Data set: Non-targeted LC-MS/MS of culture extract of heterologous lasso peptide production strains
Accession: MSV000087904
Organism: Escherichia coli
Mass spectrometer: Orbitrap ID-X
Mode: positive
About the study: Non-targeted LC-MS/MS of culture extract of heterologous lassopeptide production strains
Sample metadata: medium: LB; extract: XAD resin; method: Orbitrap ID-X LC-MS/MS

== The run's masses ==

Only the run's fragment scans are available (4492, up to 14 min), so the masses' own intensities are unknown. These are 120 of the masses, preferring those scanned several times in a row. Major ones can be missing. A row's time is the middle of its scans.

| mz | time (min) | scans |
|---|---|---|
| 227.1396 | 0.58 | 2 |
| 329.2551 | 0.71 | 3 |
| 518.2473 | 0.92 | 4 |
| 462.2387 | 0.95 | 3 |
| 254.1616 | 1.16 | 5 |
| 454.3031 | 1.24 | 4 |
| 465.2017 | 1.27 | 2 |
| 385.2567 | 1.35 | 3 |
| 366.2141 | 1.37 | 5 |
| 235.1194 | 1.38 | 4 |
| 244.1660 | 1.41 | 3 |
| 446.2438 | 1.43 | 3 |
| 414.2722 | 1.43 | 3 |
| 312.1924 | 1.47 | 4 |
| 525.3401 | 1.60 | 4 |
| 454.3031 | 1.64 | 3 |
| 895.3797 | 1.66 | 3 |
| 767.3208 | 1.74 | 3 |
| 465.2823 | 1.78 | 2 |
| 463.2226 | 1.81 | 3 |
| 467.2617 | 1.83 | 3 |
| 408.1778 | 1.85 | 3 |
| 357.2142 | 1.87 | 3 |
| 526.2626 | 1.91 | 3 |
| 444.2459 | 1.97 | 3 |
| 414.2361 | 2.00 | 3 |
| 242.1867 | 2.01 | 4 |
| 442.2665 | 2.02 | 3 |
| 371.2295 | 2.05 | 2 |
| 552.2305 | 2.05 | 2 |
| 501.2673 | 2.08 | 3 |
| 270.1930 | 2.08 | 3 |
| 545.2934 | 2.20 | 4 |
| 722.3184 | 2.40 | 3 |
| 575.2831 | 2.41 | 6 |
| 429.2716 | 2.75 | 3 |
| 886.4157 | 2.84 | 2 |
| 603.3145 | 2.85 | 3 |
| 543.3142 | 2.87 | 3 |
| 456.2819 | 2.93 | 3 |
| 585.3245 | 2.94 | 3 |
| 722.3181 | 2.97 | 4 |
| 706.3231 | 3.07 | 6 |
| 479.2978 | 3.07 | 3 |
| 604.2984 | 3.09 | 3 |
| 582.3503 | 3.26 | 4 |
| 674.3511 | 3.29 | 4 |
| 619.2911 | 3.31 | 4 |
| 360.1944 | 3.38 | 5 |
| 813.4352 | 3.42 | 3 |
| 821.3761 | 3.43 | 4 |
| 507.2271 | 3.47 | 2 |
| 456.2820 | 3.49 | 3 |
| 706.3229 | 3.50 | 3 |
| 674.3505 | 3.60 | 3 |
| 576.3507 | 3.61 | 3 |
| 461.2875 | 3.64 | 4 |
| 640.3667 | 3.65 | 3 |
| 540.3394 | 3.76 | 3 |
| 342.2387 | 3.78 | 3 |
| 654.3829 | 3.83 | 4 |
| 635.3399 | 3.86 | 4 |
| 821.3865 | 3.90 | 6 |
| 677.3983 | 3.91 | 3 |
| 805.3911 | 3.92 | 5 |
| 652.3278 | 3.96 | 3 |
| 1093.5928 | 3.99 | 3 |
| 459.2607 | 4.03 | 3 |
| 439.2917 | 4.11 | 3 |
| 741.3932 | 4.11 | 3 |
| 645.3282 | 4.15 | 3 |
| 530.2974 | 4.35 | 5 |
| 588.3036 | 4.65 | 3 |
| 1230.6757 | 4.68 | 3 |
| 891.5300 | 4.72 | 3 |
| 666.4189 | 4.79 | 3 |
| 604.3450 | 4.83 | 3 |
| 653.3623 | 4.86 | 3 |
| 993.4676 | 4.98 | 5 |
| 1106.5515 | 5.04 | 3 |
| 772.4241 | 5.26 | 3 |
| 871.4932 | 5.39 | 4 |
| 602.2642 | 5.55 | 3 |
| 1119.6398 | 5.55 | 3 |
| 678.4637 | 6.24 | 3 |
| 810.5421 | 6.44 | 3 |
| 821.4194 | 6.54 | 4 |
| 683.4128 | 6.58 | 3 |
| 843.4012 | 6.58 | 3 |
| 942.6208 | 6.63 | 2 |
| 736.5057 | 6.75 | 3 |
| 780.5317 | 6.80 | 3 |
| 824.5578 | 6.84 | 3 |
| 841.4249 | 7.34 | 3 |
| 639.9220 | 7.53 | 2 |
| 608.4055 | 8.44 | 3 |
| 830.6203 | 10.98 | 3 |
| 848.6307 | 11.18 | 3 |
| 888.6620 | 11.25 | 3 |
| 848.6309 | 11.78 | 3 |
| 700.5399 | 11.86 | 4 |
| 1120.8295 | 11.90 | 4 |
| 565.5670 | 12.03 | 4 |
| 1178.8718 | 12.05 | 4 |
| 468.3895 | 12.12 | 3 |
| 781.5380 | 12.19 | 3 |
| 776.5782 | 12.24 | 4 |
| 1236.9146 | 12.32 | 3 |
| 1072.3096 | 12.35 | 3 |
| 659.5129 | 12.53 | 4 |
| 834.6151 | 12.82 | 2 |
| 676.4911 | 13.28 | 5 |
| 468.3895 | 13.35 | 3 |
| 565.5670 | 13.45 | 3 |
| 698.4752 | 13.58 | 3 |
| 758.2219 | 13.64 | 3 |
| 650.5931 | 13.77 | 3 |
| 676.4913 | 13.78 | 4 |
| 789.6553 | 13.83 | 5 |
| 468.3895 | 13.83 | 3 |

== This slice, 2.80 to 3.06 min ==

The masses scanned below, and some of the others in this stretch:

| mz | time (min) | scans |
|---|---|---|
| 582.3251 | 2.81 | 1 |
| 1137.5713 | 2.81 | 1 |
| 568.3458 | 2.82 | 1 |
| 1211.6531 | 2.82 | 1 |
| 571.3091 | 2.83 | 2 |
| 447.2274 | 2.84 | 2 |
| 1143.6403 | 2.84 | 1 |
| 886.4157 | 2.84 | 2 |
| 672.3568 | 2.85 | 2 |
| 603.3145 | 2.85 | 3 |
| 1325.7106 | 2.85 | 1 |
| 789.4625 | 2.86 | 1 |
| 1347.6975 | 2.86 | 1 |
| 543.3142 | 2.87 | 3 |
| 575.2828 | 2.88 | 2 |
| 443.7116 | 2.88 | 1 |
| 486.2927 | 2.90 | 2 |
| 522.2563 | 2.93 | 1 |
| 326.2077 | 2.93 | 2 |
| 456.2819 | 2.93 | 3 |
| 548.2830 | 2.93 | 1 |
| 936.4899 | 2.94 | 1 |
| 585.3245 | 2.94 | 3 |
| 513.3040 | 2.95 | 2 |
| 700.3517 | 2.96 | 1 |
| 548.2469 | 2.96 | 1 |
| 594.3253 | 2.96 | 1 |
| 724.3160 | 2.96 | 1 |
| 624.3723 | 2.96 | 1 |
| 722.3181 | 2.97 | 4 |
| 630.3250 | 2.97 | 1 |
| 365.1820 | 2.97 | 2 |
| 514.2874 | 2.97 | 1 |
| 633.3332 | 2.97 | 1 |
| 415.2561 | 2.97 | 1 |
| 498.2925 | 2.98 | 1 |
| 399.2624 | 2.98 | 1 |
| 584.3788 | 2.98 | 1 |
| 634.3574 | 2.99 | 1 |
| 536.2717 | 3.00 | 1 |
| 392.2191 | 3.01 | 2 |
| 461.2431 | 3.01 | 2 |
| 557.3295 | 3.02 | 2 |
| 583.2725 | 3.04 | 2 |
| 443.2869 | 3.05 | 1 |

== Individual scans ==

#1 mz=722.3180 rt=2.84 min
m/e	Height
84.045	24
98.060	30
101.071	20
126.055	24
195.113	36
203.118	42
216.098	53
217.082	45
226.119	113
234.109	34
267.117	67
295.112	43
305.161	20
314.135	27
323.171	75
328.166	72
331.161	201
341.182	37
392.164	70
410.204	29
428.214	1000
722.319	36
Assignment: Ion formula probably C32H48N7O10S+.
Ranked candidates for C32H47N7O10S [M+H]+: CS(=O)CCC(N)C(=O)NC(Cc1ccccc1)C(=O)N1CCCC1C(=O)N1CCCC1C(=O)NC(CCC(N)=O)C(=O)NC(CO)C(=O)O (in silico) (0.10) | other (0.90)
Assigned peaks: 203.118 C12H15N2O+ | 226.119 C10H16N3O3+ | 323.171 C15H23N4O4+ | 428.214 C18H30N5O7+ | 722.319 precursor

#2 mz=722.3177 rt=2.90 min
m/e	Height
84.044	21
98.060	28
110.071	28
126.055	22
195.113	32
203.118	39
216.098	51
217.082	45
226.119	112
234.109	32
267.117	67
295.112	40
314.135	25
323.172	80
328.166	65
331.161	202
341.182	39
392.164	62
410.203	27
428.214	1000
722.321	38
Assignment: Ion formula probably C32H48N7O10S+.
Ranked candidates for C32H47N7O10S [M+H]+: CS(=O)CCC(N)C(=O)NC(Cc1ccccc1)C(=O)N1CCCC1C(=O)N1CCCC1C(=O)NC(CCC(N)=O)C(=O)NC(CO)C(=O)O (in silico) (0.10) | other (0.90)
Assigned peaks: 226.119 C10H16N3O3+ | 323.172 C15H23N4O4+ | 331.161 C13H23N4O6+ | 428.214 C18H30N5O7+ | 722.321 precursor

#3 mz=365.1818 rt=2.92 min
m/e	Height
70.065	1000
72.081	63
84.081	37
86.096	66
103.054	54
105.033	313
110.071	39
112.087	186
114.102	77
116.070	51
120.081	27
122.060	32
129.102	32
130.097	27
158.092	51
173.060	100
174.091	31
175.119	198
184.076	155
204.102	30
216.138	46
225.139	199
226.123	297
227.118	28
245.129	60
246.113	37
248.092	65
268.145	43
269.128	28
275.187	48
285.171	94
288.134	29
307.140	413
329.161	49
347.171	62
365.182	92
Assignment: Ion formula probably C17H25N4O5+.
Assigned peaks: 70.065 C4H8N+ | 72.081 C4H10N+ | 86.096 C5H12N+ | 103.054 C8H7+ | 105.033 C7H5O+ | 112.087 C5H10N3+ | 114.102 C5H12N3+ | 116.070 C5H10NO2+ | 158.092 C6H12N3O2+ | 173.060 C11H9O2+ (loss of C6H16N4O3) | 175.119 C6H15N4O2+ (loss of C11H10O3) | 184.076 C12H10NO+ (loss of C5H15N3O4) | 216.138 C14H18NO+ (loss of C3H7N3O4) | 225.139 C15H17N2+ (loss of C2H8N2O5) | 226.123 C15H16NO+ (loss of C2H9N3O4) | 245.129 C14H17N2O2+ (loss of C3H8N2O3) | 248.092 C13H14NO4+ (loss of C4H11N3O) | 268.145 C16H18N3O+ | 275.187 C15H23N4O+ (loss of C2H2O4) | 285.171 C16H21N4O+ (loss of CH4O4) | 307.140 C14H19N4O4+ (loss of C3H6O) | 329.161 C17H21N4O3+ (loss of 2 H2O) | 347.171 C17H23N4O4+ (loss of H2O) | 365.182 precursor

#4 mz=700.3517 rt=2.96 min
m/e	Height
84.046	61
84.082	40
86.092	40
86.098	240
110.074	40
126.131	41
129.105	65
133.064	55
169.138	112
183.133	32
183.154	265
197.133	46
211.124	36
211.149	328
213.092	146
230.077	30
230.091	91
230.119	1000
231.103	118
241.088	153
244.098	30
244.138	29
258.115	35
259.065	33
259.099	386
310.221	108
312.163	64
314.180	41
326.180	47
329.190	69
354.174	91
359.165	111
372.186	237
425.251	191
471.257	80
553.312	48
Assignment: C30H50N7O12+; most likely C30H49N7O12 as [M+H]+. No structure assigned.

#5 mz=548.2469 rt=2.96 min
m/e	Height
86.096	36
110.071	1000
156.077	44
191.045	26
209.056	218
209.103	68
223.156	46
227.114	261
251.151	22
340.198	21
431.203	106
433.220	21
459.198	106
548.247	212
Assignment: C24H34N7O8+; most likely C24H33N7O8 as [M+H]+. No structure assigned.
Assigned peaks: 110.071 C5H8N3+ | 156.077 C6H10N3O2+ | 209.056 C9H9N2O4+ | 209.103 C9H13N4O2+ | 223.156 C11H19N4O+ | 227.114 C9H15N4O3+ | 431.203 C20H27N6O5+ (loss of C4H7NO3) | 459.198 C21H27N6O6+ (loss of C3H7NO2) | 548.247 precursor

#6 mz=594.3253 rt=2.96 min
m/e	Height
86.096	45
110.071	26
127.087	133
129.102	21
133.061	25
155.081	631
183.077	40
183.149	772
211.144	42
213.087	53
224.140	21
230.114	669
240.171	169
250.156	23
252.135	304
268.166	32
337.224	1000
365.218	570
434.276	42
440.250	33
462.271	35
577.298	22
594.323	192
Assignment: [M+H]+ of C27H43N7O8; a weak lead is CCC(C)C(NC(=O)C1CCCN1C(=O)CNC(=O)C1CCCN1)C(=O)N1CCCC1C(=O)NC(CC(N)=O)C(=O)O or something close to it.
Ranked candidates for C27H43N7O8 [M+H]+: CCC(C)C(NC(=O)C1CCCN1C(=O)CNC(=O)C1CCCN1)C(=O)N1CCCC1C(=O)NC(CC(N)=O)C(=O)O (0.40) | CC(C)CC(NC(=O)C1CCCN1C(=O)CNC(=O)C1CCCN1)C(=O)N1CCCC1C(=O)NC(CC(N)=O)C(=O)O (in silico) (0.04) | other (0.56)
Assigned peaks: 86.096 C5H12N+ | 127.087 C6H11N2O+ | 155.081 C7H11N2O2+ | 183.077 C8H11N2O3+ | 183.149 C10H19N2O+ | 211.144 C11H19N2O2+ | 213.087 C9H13N2O4+ | 240.171 C12H22N3O2+ | 252.135 C12H18N3O3+ | 337.224 C17H29N4O3+ | 594.323 precursor

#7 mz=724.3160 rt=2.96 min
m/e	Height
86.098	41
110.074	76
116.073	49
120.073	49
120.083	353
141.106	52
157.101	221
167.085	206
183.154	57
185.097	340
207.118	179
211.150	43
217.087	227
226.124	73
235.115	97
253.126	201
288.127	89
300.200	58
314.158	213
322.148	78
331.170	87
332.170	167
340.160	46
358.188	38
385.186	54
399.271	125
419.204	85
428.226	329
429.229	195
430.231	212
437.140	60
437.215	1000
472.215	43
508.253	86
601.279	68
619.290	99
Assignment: C31H46N7O13+; most likely C31H45N7O13 as [M+H]+. No structure assigned. This scan alone may not settle the call.
Assigned peaks: 157.101 C12H13+ | 167.085 C13H11+ | 185.097 C13H13O+ | 235.115 C6H15N6O4+ | 253.126 C6H17N6O5+ | 300.200 C8H26N7O5+ | 419.204 C19H27N6O5+ | 428.226 C17H30N7O6+ | 429.229 C14H33N6O9+ | 437.215 C19H29N6O6+

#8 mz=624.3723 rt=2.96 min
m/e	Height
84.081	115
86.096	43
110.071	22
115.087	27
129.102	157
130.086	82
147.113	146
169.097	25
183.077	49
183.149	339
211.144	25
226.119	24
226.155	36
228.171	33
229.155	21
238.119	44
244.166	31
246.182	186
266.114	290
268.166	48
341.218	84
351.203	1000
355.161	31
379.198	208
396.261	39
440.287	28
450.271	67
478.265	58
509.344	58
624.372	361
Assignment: C29H50N7O8+; most likely C29H49N7O8 as [M+H]+. No structure assigned.
Assigned peaks: 84.081 C5H10N+ | 86.096 C5H12N+ | 129.102 C6H13N2O+ | 130.086 C6H12NO2+ | 147.113 C6H15N2O2+ | 183.077 C8H11N2O3+ | 183.149 C10H19N2O+ | 238.119 C11H16N3O3+ | 246.182 C11H24N3O3+ | 268.166 C13H22N3O3+ | 379.198 C18H27N4O5+ | 450.271 C22H36N5O5+ (loss of C7H14N2O3) | 478.265 C23H36N5O6+ (loss of C6H14N2O2) | 509.344 C25H45N6O5+ (loss of C4H5NO3) | 624.372 precursor

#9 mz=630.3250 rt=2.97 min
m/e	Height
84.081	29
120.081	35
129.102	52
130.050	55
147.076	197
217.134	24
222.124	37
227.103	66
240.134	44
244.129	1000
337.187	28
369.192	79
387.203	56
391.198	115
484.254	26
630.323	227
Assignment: C30H44N7O8+; most likely C30H43N7O8 as [M+H]+. No structure assigned. Class: Polypeptides.
Ranked candidates for C30H43N7O8 [M+H]+: NCCCCC(NC(=O)C1CCC(=O)N1)C(=O)NC(Cc1ccccc1)C(=O)N1CCCC1C(=O)NC(CCC(N)=O)C(=O)O (in silico) (0.23) | other (0.77)
Assigned peaks: 129.102 C6H13N2O+ | 130.050 C5H8NO3+ | 147.076 C5H11N2O3+ | 227.103 C10H15N2O4+ | 240.134 C11H18N3O3+ | 244.129 C10H18N3O4+ | 387.203 C20H27N4O4+ | 391.198 C19H27N4O5+ | 630.323 precursor

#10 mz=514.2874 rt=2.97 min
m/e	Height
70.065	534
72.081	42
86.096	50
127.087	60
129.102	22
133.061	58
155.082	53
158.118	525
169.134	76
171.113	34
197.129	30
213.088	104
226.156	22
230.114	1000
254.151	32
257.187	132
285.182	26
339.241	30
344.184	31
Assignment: C23H40N5O8+; most likely C23H39N5O8 as [M+H]+. No structure assigned. This scan alone may not settle the call.
Assigned peaks: 70.065 C4H8N+ | 72.081 C4H10N+ | 86.096 C5H12N+ | 127.087 C6H11N2O+ | 133.061 C4H9N2O3+ | 155.082 C7H11N2O2+ | 158.118 C8H16NO2+ | 169.134 C9H17N2O+ | 213.088 C9H13N2O4+ | 230.114 C9H16N3O4+ | 257.187 C13H25N2O3+

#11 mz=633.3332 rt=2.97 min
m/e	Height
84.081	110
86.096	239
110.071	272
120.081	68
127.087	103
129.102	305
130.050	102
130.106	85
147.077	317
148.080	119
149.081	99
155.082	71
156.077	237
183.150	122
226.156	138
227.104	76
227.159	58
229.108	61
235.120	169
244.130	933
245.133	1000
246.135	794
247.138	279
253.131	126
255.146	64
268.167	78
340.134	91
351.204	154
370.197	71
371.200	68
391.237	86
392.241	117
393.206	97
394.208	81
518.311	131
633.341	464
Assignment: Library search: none. No confident formula. Low-mass fragments fit 156.077 C6H10N3O2+, 155.082 C7H11N2O2+, 149.081 C6H13O4+, 147.077 C5H11N2O3+, 130.050 C5H8NO3+, 129.102 C6H13N2O+, 127.087 C6H11N2O+, 120.081 C8H10N+, 110.071 C5H8N3+, 86.096 C5H12N+, 84.081 C5H10N+. Commonly read as 110.071 (histidine immonium), 86.096 (leucine or isoleucine immonium), though other structures fit.

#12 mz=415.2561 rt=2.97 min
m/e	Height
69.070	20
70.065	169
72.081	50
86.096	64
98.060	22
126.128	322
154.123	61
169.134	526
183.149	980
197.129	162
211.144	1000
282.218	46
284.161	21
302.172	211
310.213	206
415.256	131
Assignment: C19H35N4O6+; most likely C19H34N4O6 as [M+H]+. No structure assigned.
Assigned peaks: 70.065 C4H8N+ | 72.081 C4H10N+ | 86.096 C5H12N+ | 126.128 C8H16N+ | 154.123 C9H16NO+ | 169.134 C9H17N2O+ | 183.149 C10H19N2O+ | 197.129 C10H17N2O2+ | 211.144 C11H19N2O2+ | 282.218 C15H28N3O2+ (loss of C4H7NO4) | 302.172 C13H24N3O5+ (loss of C6H11NO) | 310.213 C16H28N3O3+ (loss of C3H7NO3) | 415.256 precursor

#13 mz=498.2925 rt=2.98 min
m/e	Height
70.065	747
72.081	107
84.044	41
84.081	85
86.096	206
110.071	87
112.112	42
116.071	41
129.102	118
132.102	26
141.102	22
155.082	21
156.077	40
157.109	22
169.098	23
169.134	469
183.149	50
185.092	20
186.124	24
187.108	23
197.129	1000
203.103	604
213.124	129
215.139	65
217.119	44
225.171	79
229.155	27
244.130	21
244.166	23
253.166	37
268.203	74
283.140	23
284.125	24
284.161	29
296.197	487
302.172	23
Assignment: C23H40N5O7+; most likely C23H39N5O7 as [M+H]+. No structure assigned. Class: Polypeptides.
Assigned peaks: 70.065 C4H8N+ | 72.081 C4H10N+ | 84.044 C4H6NO+ | 84.081 C5H10N+ | 86.096 C5H12N+ | 110.071 C5H8N3+ | 112.112 C7H14N+ | 116.071 C5H10NO2+ | 129.102 C6H13N2O+ | 156.077 C6H10N3O2+ | 169.134 C9H17N2O+ | 183.149 C10H19N2O+ | 197.129 C10H17N2O2+ | 203.103 C8H15N2O4+ | 213.124 C10H17N2O3+ | 215.139 C10H19N2O3+ | 217.119 C9H17N2O4+ | 225.171 C11H21N4O+ | 268.203 C14H26N3O2+ | 296.197 C15H26N3O3+

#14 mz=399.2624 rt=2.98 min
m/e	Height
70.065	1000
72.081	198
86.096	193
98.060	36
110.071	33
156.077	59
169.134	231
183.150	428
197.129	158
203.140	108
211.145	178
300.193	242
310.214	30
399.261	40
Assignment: C19H35N4O5+; most likely C19H34N4O5 as [M+H]+. No structure assigned.
Assigned peaks: 70.065 C4H8N+ | 72.081 C4H10N+ | 86.096 C5H12N+ | 156.077 C6H10N3O2+ | 169.134 C9H17N2O+ | 183.150 C10H19N2O+ | 197.129 C10H17N2O2+ | 203.140 C9H19N2O3+ (loss of C10H16N2O2) | 211.145 C11H19N2O2+ (loss of C8H16N2O3) | 399.261 precursor

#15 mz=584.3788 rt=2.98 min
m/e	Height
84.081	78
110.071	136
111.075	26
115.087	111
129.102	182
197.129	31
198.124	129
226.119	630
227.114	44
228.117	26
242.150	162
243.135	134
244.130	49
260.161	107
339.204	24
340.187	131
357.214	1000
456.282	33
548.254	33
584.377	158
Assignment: C27H50N7O7+; most likely C27H49N7O7 as [M+H]+. No structure assigned.
Ranked candidates for C27H49N7O7 [M+H]+: CC(C)CC(NC(=O)C(CCC(N)=O)NC(=O)C1CCCN1C(=O)C(NC(=O)C(N)CCCCN)C(C)C)C(=O)O (in silico) (0.09) | CCC(C)C(NC(=O)C(CCC(N)=O)NC(=O)C1CCCN1C(=O)C(NC(=O)C(N)CCCCN)C(C)C)C(=O)O (in silico) (0.03) | other (0.88)
Assigned peaks: 84.081 C5H10N+ | 110.071 C5H8N3+ | 115.087 C5H11N2O+ | 129.102 C6H13N2O+ | 198.124 C9H16N3O2+ | 226.119 C10H16N3O3+ | 227.114 C9H15N4O3+ | 242.150 C11H20N3O3+ | 340.187 C16H26N3O5+ | 357.214 C16H29N4O5+ | 584.377 precursor

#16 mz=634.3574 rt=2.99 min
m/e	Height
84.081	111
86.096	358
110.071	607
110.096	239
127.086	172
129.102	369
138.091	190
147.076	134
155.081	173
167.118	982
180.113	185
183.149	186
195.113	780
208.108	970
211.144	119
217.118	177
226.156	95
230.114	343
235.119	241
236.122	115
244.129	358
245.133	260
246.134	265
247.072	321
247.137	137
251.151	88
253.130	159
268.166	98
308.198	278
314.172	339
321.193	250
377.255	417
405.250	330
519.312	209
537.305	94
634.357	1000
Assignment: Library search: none. No confident formula. Low-mass fragments fit 167.118 C9H15N2O+, 155.081 C7H11N2O2+, 147.076 C5H11N2O3+, 138.091 C8H12NO+, 129.102 C6H13N2O+, 127.086 C6H11N2O+, 110.096 C7H12N+, 110.071 C5H8N3+, 86.096 C5H12N+, 84.081 C5H10N+. Commonly read as 110.071 (histidine immonium), 86.096 (leucine or isoleucine immonium), though other structures fit.

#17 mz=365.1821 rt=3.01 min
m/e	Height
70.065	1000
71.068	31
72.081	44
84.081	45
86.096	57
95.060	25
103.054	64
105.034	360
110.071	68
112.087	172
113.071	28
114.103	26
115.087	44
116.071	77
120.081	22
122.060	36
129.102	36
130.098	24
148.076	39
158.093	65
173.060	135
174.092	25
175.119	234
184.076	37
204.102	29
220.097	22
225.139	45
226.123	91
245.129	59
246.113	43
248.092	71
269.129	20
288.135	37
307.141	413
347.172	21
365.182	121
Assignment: Ion formula probably C17H25N4O5+.
Assigned peaks: 70.065 C4H8N+ | 72.081 C4H10N+ | 84.081 C5H10N+ | 86.096 C5H12N+ | 103.054 C8H7+ | 105.034 C7H5O+ | 110.071 C5H8N3+ | 112.087 C5H10N3+ | 115.087 C5H11N2O+ | 116.071 C5H10NO2+ | 158.093 C6H12N3O2+ | 173.060 C11H9O2+ (loss of C6H16N4O3) | 175.119 C6H15N4O2+ (loss of C11H10O3) | 225.139 C15H17N2+ (loss of C2H8N2O5) | 226.123 C15H16NO+ (loss of C2H9N3O4) | 245.129 C14H17N2O2+ (loss of C3H8N2O3) | 246.113 C14H16NO3+ (loss of C3H9N3O2) | 248.092 C13H14NO4+ (loss of C4H11N3O) | 307.141 C14H19N4O4+ (loss of C3H6O) | 365.182 precursor

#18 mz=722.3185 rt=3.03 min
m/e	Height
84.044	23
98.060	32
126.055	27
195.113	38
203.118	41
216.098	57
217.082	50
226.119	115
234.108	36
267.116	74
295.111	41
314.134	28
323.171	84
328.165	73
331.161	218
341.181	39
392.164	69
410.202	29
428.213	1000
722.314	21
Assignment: Ion formula probably C32H48N7O10S+.
Ranked candidates for C32H47N7O10S [M+H]+: CS(=O)CCC(N)C(=O)NC(Cc1ccccc1)C(=O)N1CCCC1C(=O)N1CCCC1C(=O)NC(CCC(N)=O)C(=O)NC(CO)C(=O)O (in silico) (0.10) | other (0.90)
Assigned peaks: 203.118 C12H15N2O+ | 216.098 C8H14N3O4+ | 217.082 C8H13N2O5+ | 226.119 C10H16N3O3+ | 428.213 C18H30N5O7+ | 722.314 precursor

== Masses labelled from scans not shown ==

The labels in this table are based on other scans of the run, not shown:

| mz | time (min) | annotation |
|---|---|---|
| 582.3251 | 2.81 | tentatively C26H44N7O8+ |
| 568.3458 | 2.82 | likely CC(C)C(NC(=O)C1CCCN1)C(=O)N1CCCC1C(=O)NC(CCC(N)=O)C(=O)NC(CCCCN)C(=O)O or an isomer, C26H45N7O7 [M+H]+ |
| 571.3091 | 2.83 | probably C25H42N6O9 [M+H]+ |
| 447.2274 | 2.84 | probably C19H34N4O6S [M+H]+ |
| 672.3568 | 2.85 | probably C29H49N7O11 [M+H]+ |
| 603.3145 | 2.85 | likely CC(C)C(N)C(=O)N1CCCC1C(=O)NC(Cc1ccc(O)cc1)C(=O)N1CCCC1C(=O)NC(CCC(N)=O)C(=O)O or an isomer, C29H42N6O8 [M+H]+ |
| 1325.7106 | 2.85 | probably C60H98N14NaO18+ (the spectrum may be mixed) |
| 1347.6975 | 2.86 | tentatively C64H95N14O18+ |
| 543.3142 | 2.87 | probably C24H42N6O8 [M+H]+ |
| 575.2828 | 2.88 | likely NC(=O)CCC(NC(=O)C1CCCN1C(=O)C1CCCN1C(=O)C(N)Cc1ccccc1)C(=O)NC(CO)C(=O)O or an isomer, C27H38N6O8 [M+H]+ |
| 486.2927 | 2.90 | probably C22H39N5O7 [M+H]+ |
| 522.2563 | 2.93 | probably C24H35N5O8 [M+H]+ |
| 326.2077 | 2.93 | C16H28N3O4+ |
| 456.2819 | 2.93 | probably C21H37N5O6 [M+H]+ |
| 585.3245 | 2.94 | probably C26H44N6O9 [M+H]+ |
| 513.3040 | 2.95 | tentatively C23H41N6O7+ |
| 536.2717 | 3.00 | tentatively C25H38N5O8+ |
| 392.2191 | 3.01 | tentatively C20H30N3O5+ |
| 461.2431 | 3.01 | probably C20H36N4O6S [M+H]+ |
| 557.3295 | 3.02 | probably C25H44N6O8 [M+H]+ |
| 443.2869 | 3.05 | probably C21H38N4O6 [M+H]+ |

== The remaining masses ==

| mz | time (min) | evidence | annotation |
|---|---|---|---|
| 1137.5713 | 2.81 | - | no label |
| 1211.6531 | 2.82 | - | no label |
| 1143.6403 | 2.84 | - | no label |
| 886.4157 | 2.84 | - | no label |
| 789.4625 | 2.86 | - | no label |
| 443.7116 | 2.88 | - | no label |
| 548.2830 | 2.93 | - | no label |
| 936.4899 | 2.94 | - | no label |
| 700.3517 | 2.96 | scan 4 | probably C30H49N7O12 [M+H]+ |
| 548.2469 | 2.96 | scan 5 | probably C24H33N7O8 [M+H]+ |
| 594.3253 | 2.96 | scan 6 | tentatively CCC(C)C(NC(=O)C1CCCN1C(=O)CNC(=O)C1CCCN1)C(=O)N1CCCC1C(=O)NC(CC(N)=O)C(=O)O or an isomer, C27H43N7O8 [M+H]+ |
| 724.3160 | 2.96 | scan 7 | probably C31H45N7O13 [M+H]+ |
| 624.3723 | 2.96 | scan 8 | probably C29H49N7O8 [M+H]+ |
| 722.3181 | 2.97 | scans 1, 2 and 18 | tentatively C32H48N7O10S+ |
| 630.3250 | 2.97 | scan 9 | probably C30H43N7O8 [M+H]+ |
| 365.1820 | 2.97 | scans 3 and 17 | tentatively C17H25N4O5+ |
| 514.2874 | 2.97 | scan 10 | probably C23H39N5O8 [M+H]+ |
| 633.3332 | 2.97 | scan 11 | no label |
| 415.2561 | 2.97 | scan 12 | probably C19H34N4O6 [M+H]+ |
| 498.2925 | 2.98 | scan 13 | probably C23H39N5O7 [M+H]+ |
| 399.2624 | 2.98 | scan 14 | probably C19H34N4O5 [M+H]+ |
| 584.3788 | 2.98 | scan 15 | probably C27H49N7O7 [M+H]+ |
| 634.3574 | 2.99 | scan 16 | no label |
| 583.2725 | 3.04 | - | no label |